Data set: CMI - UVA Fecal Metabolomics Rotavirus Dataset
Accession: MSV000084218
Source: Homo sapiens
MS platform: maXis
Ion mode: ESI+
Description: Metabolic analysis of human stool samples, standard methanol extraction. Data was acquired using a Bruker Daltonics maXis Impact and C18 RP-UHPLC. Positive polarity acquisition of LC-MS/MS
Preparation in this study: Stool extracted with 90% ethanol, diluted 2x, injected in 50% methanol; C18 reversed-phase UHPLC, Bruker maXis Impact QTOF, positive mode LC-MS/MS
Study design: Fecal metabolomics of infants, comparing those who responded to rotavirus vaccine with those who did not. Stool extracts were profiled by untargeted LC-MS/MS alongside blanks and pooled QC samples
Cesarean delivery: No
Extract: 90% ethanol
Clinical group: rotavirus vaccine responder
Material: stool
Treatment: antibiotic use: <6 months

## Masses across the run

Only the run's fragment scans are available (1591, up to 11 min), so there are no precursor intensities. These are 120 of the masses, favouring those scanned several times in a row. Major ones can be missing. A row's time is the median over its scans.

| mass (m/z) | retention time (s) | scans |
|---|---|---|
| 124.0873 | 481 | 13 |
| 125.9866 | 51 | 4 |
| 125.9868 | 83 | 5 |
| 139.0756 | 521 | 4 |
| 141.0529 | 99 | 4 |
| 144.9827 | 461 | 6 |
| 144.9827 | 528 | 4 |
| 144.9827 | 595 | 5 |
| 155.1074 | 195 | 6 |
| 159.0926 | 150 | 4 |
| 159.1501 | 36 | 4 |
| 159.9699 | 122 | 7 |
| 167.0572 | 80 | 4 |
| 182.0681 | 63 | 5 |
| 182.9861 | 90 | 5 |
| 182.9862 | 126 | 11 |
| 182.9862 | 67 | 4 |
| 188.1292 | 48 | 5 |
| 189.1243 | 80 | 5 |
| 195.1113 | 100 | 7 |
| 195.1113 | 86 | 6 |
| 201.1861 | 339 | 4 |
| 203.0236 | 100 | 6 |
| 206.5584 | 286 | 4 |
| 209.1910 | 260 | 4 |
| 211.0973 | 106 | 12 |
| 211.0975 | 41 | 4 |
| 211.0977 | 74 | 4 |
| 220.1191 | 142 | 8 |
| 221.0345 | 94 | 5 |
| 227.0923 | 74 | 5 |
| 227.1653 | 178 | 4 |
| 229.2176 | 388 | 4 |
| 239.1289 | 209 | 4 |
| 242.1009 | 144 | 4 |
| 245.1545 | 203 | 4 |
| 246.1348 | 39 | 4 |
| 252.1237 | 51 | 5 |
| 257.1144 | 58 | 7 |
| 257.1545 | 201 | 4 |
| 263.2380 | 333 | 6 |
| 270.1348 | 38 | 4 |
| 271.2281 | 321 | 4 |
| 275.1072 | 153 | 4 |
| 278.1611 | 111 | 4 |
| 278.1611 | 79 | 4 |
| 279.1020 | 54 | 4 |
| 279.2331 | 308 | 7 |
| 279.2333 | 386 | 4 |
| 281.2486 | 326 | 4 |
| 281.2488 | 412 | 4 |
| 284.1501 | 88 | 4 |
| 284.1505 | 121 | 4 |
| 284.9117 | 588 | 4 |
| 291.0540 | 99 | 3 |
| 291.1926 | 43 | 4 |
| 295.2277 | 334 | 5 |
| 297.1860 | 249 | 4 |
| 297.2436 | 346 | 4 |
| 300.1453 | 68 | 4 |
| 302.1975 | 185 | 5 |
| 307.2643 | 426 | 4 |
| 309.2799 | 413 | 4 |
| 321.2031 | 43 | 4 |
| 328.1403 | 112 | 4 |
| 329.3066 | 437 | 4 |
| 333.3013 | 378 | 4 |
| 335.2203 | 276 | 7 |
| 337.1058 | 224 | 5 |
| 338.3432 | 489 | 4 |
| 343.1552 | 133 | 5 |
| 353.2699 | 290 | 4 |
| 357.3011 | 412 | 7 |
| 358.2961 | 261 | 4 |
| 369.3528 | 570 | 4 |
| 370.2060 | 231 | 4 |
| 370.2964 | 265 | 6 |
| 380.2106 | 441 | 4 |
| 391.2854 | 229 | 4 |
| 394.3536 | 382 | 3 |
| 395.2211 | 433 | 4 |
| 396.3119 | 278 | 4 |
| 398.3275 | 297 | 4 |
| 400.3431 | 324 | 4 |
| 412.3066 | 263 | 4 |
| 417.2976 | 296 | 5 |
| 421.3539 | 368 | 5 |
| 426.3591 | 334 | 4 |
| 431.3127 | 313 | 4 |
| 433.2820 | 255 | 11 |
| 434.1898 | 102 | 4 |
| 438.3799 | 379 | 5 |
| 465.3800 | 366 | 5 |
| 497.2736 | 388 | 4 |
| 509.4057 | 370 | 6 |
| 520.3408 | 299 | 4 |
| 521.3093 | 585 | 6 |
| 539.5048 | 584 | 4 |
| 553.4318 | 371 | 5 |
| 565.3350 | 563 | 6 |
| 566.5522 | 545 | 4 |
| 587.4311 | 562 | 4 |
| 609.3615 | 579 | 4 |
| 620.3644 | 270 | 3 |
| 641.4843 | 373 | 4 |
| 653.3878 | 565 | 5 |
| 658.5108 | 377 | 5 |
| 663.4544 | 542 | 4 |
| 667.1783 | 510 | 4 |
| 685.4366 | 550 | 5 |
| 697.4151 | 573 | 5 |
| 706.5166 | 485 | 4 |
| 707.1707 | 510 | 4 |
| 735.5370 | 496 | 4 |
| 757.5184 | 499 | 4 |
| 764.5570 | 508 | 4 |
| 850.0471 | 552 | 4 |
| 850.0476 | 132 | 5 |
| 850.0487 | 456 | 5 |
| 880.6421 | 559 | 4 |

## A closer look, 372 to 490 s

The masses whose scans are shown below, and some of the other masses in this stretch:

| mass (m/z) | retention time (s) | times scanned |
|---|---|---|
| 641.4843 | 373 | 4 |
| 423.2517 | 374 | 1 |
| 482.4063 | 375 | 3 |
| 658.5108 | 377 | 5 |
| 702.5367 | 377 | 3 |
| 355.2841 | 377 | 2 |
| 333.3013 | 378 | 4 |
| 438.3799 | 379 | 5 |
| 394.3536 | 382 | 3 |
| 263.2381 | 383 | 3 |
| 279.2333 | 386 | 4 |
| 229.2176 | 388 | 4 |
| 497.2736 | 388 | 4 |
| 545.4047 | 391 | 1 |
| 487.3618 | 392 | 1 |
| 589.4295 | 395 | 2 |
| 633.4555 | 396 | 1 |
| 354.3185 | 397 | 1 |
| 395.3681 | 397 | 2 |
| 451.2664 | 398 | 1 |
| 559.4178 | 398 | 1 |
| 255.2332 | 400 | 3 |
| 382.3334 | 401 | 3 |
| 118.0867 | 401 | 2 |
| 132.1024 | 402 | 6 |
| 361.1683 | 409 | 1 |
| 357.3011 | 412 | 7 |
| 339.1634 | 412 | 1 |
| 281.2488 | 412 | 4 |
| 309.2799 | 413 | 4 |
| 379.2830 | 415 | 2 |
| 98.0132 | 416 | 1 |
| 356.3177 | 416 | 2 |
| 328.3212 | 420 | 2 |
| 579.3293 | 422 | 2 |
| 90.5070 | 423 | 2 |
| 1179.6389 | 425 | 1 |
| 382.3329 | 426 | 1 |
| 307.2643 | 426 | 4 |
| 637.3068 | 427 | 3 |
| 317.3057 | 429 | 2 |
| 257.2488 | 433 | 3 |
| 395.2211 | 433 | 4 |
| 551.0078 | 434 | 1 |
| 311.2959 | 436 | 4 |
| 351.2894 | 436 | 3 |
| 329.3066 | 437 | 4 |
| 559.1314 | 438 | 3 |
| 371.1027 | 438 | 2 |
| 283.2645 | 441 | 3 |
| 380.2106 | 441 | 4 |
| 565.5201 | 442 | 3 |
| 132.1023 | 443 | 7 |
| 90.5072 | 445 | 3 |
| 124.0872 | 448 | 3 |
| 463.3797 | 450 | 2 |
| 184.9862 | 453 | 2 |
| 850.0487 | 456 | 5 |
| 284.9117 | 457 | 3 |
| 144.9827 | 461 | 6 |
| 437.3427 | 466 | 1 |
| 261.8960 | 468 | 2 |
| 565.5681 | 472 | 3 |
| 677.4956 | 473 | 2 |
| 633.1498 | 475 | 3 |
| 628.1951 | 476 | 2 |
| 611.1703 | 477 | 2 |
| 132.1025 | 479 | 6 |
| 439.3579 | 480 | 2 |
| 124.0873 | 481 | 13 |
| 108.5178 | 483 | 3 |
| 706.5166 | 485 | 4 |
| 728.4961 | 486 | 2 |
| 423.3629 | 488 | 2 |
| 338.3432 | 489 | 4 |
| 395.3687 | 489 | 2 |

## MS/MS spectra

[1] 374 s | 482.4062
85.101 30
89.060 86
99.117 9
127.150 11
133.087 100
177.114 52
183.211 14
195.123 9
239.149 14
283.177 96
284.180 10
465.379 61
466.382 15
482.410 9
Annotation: Likely formula C25H52O7 ([M+NH4]+, ion C25H56NO7+). Estimated probability 0.99.
Peak assignments: 85.101 = C6H13+; 99.117 = C7H15+; 127.150 = C9H19+; 183.211 = C13H27+; 195.123 = C8H19O5+; 239.149 = C10H23O6+; 283.177 = C12H27O7+; 465.379 = C25H53O7+ (NH3 lost); 482.410 = C25H56NO7+ precursor

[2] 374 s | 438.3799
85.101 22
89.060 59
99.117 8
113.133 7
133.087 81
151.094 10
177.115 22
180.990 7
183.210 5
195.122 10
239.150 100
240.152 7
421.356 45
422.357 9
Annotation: Likely formula C23H48O6 ([M+NH4]+, ion C23H52NO6+). Estimated probability 0.98.
Peak assignments: 85.101 = C6H13+; 99.117 = C7H15+; 113.133 = C8H17+; 239.150 = C10H23O6+

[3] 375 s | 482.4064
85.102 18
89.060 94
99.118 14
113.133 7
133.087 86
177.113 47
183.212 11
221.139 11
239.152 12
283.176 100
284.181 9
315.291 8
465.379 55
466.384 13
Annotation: Likely formula C25H52O7 ([M+NH4]+, ion C25H56NO7+). Estimated probability 0.98.
Peak assignments: 85.102 = C6H13+; 99.118 = C7H15+; 113.133 = C8H17+; 183.212 = C13H27+; 283.176 = C12H27O7+; 465.379 = C25H53O7+ (NH3 lost)

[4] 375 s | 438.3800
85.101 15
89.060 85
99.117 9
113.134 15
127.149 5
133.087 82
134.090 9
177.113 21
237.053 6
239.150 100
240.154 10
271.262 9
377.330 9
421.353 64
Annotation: Likely formula C23H48O6 ([M+NH4]+, ion C23H52NO6+). Estimated probability 0.98. Class: Organooxygen compounds.
Peak assignments: 85.101 = C6H13+; 99.117 = C7H15+; 113.134 = C8H17+; 127.149 = C9H19+; 239.150 = C10H23O6+; 421.353 = C23H49O6+ (NH3 lost)

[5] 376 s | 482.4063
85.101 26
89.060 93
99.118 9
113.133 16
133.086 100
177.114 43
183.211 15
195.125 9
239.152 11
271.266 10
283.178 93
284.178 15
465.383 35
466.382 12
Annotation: Likely formula C25H52O7 ([M+NH4]+, ion C25H56NO7+). Estimated probability 0.98.
Peak assignments: 85.101 = C6H13+; 99.118 = C7H15+; 113.133 = C8H17+; 183.211 = C13H27+; 283.178 = C12H27O7+; 465.383 = C25H53O7+ (NH3 lost)

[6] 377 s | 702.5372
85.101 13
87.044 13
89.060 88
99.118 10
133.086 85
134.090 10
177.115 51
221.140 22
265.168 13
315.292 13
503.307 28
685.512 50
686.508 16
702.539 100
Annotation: The ion is C35H76NO12+. Estimated probability 0.98.
Peak assignments: 85.101 = C6H13+; 87.044 = C4H7O2+; 89.060 = C4H9O2+; 133.086 = C6H13O3+; 177.115 = C11H15NO+•; 221.140 = C10H21O5+; 265.168 = C15H23NO3+•; 315.292 = C19H39O3+; 503.307 = C22H47O12+; 685.512 = C35H73O12+ (NH3 lost); 686.508 = C34H72NO12+ (CH4 lost); 702.539 = C35H76NO12+ precursor

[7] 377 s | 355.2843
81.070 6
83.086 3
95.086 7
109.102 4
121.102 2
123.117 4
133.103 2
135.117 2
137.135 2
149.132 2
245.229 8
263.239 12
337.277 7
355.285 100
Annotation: MG 18:2, C21H38O4, [M+H]+ (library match). The chain is known only by its carbons and double bonds.
Peak assignments: 81.070 = C6H9+; 83.086 = C6H11+; 95.086 = C7H11+; 109.102 = C8H13+; 121.102 = C9H13+; 123.117 = C9H15+; 135.117 = C10H15+; 263.239 = C18H31O+ (C3H8O3 lost); 355.285 = C21H39O4+ precursor

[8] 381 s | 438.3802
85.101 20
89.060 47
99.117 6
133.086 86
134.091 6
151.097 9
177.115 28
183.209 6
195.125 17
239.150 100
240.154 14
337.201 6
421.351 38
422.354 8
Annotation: Likely formula C23H48O6 ([M+NH4]+, ion C23H52NO6+). Estimated probability 0.97.
Peak assignments: 85.101 = C6H13+; 99.117 = C7H15+; 151.097 = C6H15O4+; 239.150 = C10H23O6+

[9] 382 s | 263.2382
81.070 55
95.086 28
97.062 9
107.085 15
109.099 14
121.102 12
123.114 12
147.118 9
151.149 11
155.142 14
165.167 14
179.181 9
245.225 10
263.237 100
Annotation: The ion is C18H31O+. Estimated probability 1.00.
Peak assignments: 81.070 = C6H9+; 95.086 = C7H11+; 107.085 = C8H11+; 121.102 = C9H13+; 151.149 = C11H19+; 179.181 = C13H23+ (C5H8O lost); 263.237 = C18H31O+ precursor

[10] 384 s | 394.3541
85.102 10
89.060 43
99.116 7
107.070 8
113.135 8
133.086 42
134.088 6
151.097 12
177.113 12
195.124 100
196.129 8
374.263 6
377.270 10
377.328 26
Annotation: Likely formula C21H44O5 ([M+NH4]+, ion C21H48NO5+). Estimated probability 0.93.
Peak assignments: 85.102 = C6H13+; 107.070 = C4H11O3+; 151.097 = C6H15O4+; 195.124 = C8H19O5+; 377.328 = C21H45O5+ (NH3 lost)

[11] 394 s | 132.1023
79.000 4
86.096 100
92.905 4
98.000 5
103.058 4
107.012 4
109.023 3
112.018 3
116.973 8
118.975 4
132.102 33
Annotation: Likely formula C6H13NO2 ([M+H]+, ion C6H14NO2+). Estimated probability 0.99. Class: Carboxylic acids and derivatives.
Structure candidates for C6H13NO2 [M+H]+, most likely first: Isoleucine, CCC(C)C(N)C(=O)O (0.21); Leucine, CC(C)CC(N)C(=O)O (0.05); other (0.74)
Peak assignments: 86.096 = C5H12N+ (CH2O2 lost); 132.102 = C6H14NO2+ precursor

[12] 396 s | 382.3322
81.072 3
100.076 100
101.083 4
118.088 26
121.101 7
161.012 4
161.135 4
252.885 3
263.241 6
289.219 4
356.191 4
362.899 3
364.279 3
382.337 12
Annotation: Likely formula C23H43NO3 ([M+H]+, ion C23H44NO3+). Estimated probability 0.83.
Peak assignments: 100.076 = C5H10NO+; 121.101 = C9H13+; 382.337 = C23H44NO3+ precursor

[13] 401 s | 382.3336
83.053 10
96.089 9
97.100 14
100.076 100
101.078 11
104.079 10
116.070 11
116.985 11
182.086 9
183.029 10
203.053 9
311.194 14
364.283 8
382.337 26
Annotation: The ion is C23H44NO3+. Estimated probability 0.90.
Peak assignments: 100.076 = C5H10NO+; 116.070 = C5H10NO2+; 382.337 = C23H44NO3+ precursor

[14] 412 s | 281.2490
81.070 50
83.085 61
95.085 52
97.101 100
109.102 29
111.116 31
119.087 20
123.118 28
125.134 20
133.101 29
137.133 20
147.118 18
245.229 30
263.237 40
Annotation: The ion is C18H33O2+. Estimated probability 1.00. Class: Fatty Acyls.
Peak assignments: 81.070 = C6H9+; 95.085 = C7H11+; 97.101 = C7H13+; 109.102 = C8H13+; 119.087 = C9H11+; 125.134 = C9H17+; 133.101 = C10H13+; 137.133 = C10H17+; 147.118 = C11H15+; 263.237 = C18H31O+ (H2O lost)

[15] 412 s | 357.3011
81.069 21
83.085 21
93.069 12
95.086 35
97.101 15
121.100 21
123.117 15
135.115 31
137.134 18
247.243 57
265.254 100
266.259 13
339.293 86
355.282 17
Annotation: C21H40O4, [M+H]+: MG 18:1 or an isomer (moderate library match).
Peak assignments: 83.085 = C6H11+; 95.086 = C7H11+; 97.101 = C7H13+; 123.117 = C9H15+; 247.243 = C18H31+; 265.254 = C18H33O+ (C3H8O3 lost); 339.293 = C21H39O3+ (H2O lost)

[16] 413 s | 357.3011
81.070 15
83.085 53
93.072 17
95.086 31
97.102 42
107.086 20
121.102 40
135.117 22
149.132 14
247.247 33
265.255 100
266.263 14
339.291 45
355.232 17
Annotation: Level 3: C21H40O4 | [M+H]+ | MG 18:1 or isomer. The chain is known only by its carbons and double bonds.
Peak assignments: 81.070 = C6H9+; 83.085 = C6H11+; 95.086 = C7H11+; 97.102 = C7H13+; 107.086 = C8H11+; 121.102 = C9H13+; 135.117 = C10H15+; 265.255 = C18H33O+ (C3H8O3 lost); 339.291 = C21H39O3+ (H2O lost)

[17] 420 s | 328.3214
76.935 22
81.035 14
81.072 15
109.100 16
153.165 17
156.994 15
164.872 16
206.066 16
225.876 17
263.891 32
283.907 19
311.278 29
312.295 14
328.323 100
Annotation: Ion formula probably C20H42NO2+. Much of the strong signal is not assigned to this ion.

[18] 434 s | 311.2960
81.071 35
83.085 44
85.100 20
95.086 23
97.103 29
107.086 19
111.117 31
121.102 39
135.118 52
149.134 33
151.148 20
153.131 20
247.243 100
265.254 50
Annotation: Likely formula C20H38O2 ([M+H]+, ion C20H39O2+). Estimated probability 0.93.
Peak assignments: 81.071 = C6H9+; 83.085 = C6H11+; 95.086 = C7H11+; 107.086 = C8H11+; 111.117 = C8H15+; 121.102 = C9H13+; 135.118 = C10H15+; 149.134 = C11H17+; 151.148 = C11H19+; 247.243 = C18H31+; 265.254 = C18H33O+ (C2H6O lost)

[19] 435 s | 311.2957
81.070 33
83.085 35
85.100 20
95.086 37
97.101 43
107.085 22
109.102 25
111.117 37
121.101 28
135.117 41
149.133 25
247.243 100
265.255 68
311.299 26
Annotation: Likely formula C20H38O2 ([M+H]+, ion C20H39O2+). Estimated probability 0.96.
Peak assignments: 81.070 = C6H9+; 83.085 = C6H11+; 95.086 = C7H11+; 97.101 = C7H13+; 109.102 = C8H13+; 111.117 = C8H15+; 121.101 = C9H13+; 135.117 = C10H15+; 149.133 = C11H17+; 247.243 = C18H31+; 265.255 = C18H33O+ (C2H6O lost); 311.299 = C20H39O2+ precursor

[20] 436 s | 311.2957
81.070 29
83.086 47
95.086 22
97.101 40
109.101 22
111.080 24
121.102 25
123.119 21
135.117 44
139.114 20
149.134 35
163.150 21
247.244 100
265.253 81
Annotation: Likely formula C20H38O2 ([M+H]+, ion C20H39O2+). Estimated probability 0.97.
Peak assignments: 81.070 = C6H9+; 83.086 = C6H11+; 95.086 = C7H11+; 97.101 = C7H13+; 109.101 = C8H13+; 121.102 = C9H13+; 135.117 = C10H15+; 149.134 = C11H17+; 247.244 = C18H31+; 265.253 = C18H33O+ (C2H6O lost)

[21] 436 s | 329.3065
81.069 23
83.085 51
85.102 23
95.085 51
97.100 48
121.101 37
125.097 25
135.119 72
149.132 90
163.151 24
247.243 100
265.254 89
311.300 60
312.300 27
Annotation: Likely formula C20H40O3 ([M+H]+, ion C20H41O3+). Estimated probability 0.96.
Structure candidates for C20H40O3 [M+H]+, most likely first: ethyl 12-hydroxyoctadecanoate, CCCCCCC(O)CCCCCCCCCCC(=O)OCC (0.06); ethyl 10-hydroxyoctadecanoate, CCCCCCCCC(O)CCCCCCCCC(=O)OCC (0.06); ethyl 9-hydroxyoctadecanoate, CCCCCCCCCC(O)CCCCCCCC(=O)OCC (0.04); ethyl 7-hydroxyoctadecanoate, CCCCCCCCCCCC(O)CCCCCC(=O)OCC (0.03); other (0.81)
Peak assignments: 83.085 = C6H11+; 85.102 = C6H13+; 95.085 = C7H11+; 121.101 = C9H13+; 125.097 = C8H13O+; 149.132 = C11H17+; 247.243 = C18H31+; 265.254 = C18H33O+

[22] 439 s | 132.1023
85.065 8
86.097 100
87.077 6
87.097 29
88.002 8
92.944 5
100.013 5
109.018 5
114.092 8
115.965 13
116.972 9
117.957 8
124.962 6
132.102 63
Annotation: Likely formula C6H13NO2 ([M+H]+, ion C6H14NO2+). Estimated probability 0.94.
Structure candidates for C6H13NO2 [M+H]+, most likely first: Leucine, CC(C)CC(N)C(=O)O (0.50); Isoleucine, CCC(C)C(N)C(=O)O (0.07); other (0.43)
Peak assignments: 85.065 = C5H9O+ (CH5NO lost); 86.097 = C5H12N+ (CH2O2 lost); 114.092 = C6H12NO+ (H2O lost); 132.102 = C6H14NO2+ precursor

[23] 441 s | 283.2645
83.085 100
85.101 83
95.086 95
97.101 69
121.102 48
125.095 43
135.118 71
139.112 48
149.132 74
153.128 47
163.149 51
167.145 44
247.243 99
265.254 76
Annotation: The ion is C18H35O2+. Estimated probability 1.00.
Peak assignments: 83.085 = C6H11+; 85.101 = C6H13+; 95.086 = C7H11+; 97.101 = C7H13+; 121.102 = C9H13+; 135.118 = C10H15+; 139.112 = C9H15O+; 149.132 = C11H17+; 153.128 = C10H17O+; 247.243 = C18H31+ (2 H2O lost); 265.254 = C18H33O+ (H2O lost)

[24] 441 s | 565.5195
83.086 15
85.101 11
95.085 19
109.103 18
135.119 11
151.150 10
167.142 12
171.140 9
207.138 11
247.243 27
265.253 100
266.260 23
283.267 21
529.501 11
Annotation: The ion is C36H69O4+. Estimated probability 1.00.
Peak assignments: 83.086 = C6H11+; 85.101 = C6H13+; 95.085 = C7H11+; 151.150 = C11H19+; 207.138 = C13H19O2+; 247.243 = C18H31+; 265.253 = C18H33O+; 529.501 = C36H65O2+ (2 H2O lost)

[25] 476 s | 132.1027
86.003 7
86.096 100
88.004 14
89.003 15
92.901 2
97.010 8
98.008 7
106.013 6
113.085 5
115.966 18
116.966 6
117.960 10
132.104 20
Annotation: Likely formula C6H13NO2 ([M+H]+, ion C6H14NO2+). Estimated probability 0.98.
Structure candidates for C6H13NO2 [M+H]+, most likely first: Leucine, CC(C)CC(N)C(=O)O (0.13); Isoleucine, CCC(C)C(N)C(=O)O (0.06); Norleucine, CCCCC(N)C(=O)O (0.04); other (0.77)
Peak assignments: 86.096 = C5H12N+ (CH2O2 lost)

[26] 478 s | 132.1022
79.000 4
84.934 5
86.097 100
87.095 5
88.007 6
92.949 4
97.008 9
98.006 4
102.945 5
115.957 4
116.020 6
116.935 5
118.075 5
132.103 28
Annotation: Likely formula C6H13NO2 ([M+H]+, ion C6H14NO2+). Estimated probability 0.95.
Structure candidates for C6H13NO2 [M+H]+, most likely first: Leucine, CC(C)CC(N)C(=O)O (0.13); Isoleucine, CCC(C)C(N)C(=O)O (0.06); Norleucine, CCCCC(N)C(=O)O (0.04); other (0.77)
Peak assignments: 86.097 = C5H12N+ (CH2O2 lost); 132.103 = C6H14NO2+ precursor

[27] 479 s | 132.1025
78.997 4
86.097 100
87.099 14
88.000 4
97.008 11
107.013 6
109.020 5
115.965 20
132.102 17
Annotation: Tentatively Leucine, CC(C)CC(N)C(=O)O or a related isomer (C6H13NO2, [M+H]+). Estimated probability 0.52.
Peak assignments: 86.097 = C5H12N+ (CH2O2 lost); 132.102 = C6H14NO2+ precursor

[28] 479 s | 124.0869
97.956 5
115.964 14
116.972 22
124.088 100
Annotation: Ion formula probably C6H10N3+.

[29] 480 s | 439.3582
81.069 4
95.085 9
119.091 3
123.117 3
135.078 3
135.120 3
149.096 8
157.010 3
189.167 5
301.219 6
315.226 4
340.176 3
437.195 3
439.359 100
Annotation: The ion is C30H47O2+.

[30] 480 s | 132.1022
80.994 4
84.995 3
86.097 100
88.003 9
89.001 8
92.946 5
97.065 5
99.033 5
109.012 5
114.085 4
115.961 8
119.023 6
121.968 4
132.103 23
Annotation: Tentatively Leucine, CC(C)CC(N)C(=O)O or a related isomer (C6H13NO2, [M+H]+). Estimated probability 0.51.
Peak assignments: 86.097 = C5H12N+ (CH2O2 lost); 97.065 = C6H9O+ (H2O + NH3 lost); 132.103 = C6H14NO2+ precursor

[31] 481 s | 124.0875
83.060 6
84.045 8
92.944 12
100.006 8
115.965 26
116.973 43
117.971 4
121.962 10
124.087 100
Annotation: Reads as inorganic or metal-containing ion. Estimated probability 0.80.

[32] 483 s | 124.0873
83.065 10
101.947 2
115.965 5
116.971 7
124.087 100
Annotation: The ion is C6H10N3+. This scan alone may not settle the call.

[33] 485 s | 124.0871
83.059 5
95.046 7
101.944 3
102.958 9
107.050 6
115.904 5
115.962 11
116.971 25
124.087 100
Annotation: Likely formula C6H9N3 ([M+H]+, ion C6H10N3+).

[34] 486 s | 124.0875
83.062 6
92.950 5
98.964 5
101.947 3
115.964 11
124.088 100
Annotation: The ion is C6H10N3+. This scan alone may not settle the call.

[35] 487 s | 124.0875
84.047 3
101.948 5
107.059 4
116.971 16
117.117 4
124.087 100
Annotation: Ion formula probably C6H10N3+.

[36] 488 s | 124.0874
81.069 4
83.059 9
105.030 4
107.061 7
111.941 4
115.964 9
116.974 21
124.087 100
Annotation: The ion is C6H10N3+. This scan alone may not settle the call.

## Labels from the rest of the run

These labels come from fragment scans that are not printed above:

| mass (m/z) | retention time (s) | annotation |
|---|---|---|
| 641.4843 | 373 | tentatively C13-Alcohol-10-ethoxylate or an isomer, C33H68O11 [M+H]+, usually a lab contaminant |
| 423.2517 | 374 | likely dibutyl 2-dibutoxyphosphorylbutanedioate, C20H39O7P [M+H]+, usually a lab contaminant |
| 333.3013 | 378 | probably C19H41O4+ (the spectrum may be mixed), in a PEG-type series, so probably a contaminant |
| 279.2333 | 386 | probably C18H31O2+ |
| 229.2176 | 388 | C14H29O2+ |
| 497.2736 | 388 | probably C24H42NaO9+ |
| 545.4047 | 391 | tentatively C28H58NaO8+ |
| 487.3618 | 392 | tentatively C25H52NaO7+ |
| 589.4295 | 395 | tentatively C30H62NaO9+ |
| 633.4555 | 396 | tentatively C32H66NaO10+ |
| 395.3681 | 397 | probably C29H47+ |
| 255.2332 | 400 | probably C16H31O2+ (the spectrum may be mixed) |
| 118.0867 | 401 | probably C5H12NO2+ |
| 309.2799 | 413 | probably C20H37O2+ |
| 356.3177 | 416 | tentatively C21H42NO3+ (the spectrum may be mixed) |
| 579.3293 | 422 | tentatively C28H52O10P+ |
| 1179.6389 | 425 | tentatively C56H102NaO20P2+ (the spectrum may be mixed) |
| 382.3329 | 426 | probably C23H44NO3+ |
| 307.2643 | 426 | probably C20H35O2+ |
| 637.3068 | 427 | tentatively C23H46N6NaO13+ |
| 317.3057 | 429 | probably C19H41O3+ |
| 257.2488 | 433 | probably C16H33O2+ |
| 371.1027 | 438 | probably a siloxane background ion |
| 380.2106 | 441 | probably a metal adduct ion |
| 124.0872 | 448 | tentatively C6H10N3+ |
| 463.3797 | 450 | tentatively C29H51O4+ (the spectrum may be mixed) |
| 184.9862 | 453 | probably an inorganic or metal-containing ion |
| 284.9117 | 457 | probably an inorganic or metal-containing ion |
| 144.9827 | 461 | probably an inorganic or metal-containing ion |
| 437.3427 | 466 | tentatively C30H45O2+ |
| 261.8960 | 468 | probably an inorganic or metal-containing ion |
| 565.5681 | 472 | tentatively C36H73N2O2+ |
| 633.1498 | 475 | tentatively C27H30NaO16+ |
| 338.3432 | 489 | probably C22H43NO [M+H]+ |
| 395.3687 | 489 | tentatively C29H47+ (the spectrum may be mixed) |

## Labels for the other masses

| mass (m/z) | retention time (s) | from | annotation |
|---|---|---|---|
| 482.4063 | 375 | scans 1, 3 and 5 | probably C25H52O7 [M+NH4]+, in a PEG-type series, so probably a contaminant |
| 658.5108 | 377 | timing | probably [M+NH4]+ of the molecule that gives 641.4843 (tentatively C13-Alcohol-10-ethoxylate or an isomer), usually a lab contaminant |
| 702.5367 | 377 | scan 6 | C35H76NO12+ |
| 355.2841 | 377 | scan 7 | putatively MG 18:2, C21H38O4 [M+H]+ |
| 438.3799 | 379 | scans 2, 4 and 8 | probably C23H48O6 [M+NH4]+, in a PEG-type series, so probably a contaminant |
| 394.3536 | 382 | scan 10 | probably C21H44O5 [M+NH4]+, in a PEG-type series, so probably a contaminant |
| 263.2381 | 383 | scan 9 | C18H31O+ |
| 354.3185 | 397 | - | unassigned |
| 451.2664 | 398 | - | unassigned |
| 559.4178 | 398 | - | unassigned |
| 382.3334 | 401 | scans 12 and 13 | probably C23H43NO3 [M+H]+ |
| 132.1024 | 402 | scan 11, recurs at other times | probably C6H13NO2 [M+H]+ (perhaps background, or a peak's tail) |
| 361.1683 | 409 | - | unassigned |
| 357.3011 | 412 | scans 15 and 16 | tentatively MG 18:1 or an isomer, C21H40O4 [M+H]+ |
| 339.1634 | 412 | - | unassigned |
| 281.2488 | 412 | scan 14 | C18H33O2+ |
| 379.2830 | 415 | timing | probably [M+Na]+ of the molecule that gives 357.3011 (tentatively MG 18:1 or an isomer) |
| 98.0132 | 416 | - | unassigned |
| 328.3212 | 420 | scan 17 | tentatively C20H42NO2+ (the spectrum may be mixed) |
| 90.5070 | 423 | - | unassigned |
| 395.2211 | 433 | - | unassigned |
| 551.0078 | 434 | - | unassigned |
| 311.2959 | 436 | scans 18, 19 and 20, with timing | probably [M+H-H2O]+ of the molecule that gives 329.3066 (C20H40O3) |
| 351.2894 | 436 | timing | probably [M+Na]+ of the molecule that gives 329.3066 (C20H40O3) |
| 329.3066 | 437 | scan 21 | probably C20H40O3 [M+H]+ |
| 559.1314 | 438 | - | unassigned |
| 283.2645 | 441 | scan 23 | C18H35O2+ |
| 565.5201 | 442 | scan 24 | C36H69O4+ |
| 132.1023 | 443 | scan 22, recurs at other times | probably C6H13NO2 [M+H]+ (perhaps background, or a peak's tail) |
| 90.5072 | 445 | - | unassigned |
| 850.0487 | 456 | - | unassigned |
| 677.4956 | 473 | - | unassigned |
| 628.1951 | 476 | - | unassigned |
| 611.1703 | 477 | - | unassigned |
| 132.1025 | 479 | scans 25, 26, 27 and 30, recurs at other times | tentatively Leucine or an isomer, C6H13NO2 [M+H]+ (perhaps background, or a peak's tail) |
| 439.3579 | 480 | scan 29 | probably C30H47O2+ |
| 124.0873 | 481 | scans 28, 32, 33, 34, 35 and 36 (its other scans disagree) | probably C6H9N3 [M+H]+ |
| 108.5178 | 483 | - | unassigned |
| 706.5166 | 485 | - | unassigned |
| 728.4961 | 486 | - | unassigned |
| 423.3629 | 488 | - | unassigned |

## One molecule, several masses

- At 373 s, 2 masses probably come from one molecule, tentatively C13-Alcohol-10-ethoxylate or an isomer (C33H68O11), usually a lab contaminant: 641.4843 [M+H]+ and 658.5108 [M+NH4]+.
- At 412 s, 2 masses probably come from one molecule, tentatively MG 18:1 or an isomer (C21H40O4): 357.3011 [M+H]+ and 379.2830 [M+Na]+.
- At 437 s, 3 masses probably come from one molecule, C20H40O3: 329.3066 [M+H]+, 351.2894 [M+Na]+ and 311.2959 [M+H-H2O]+.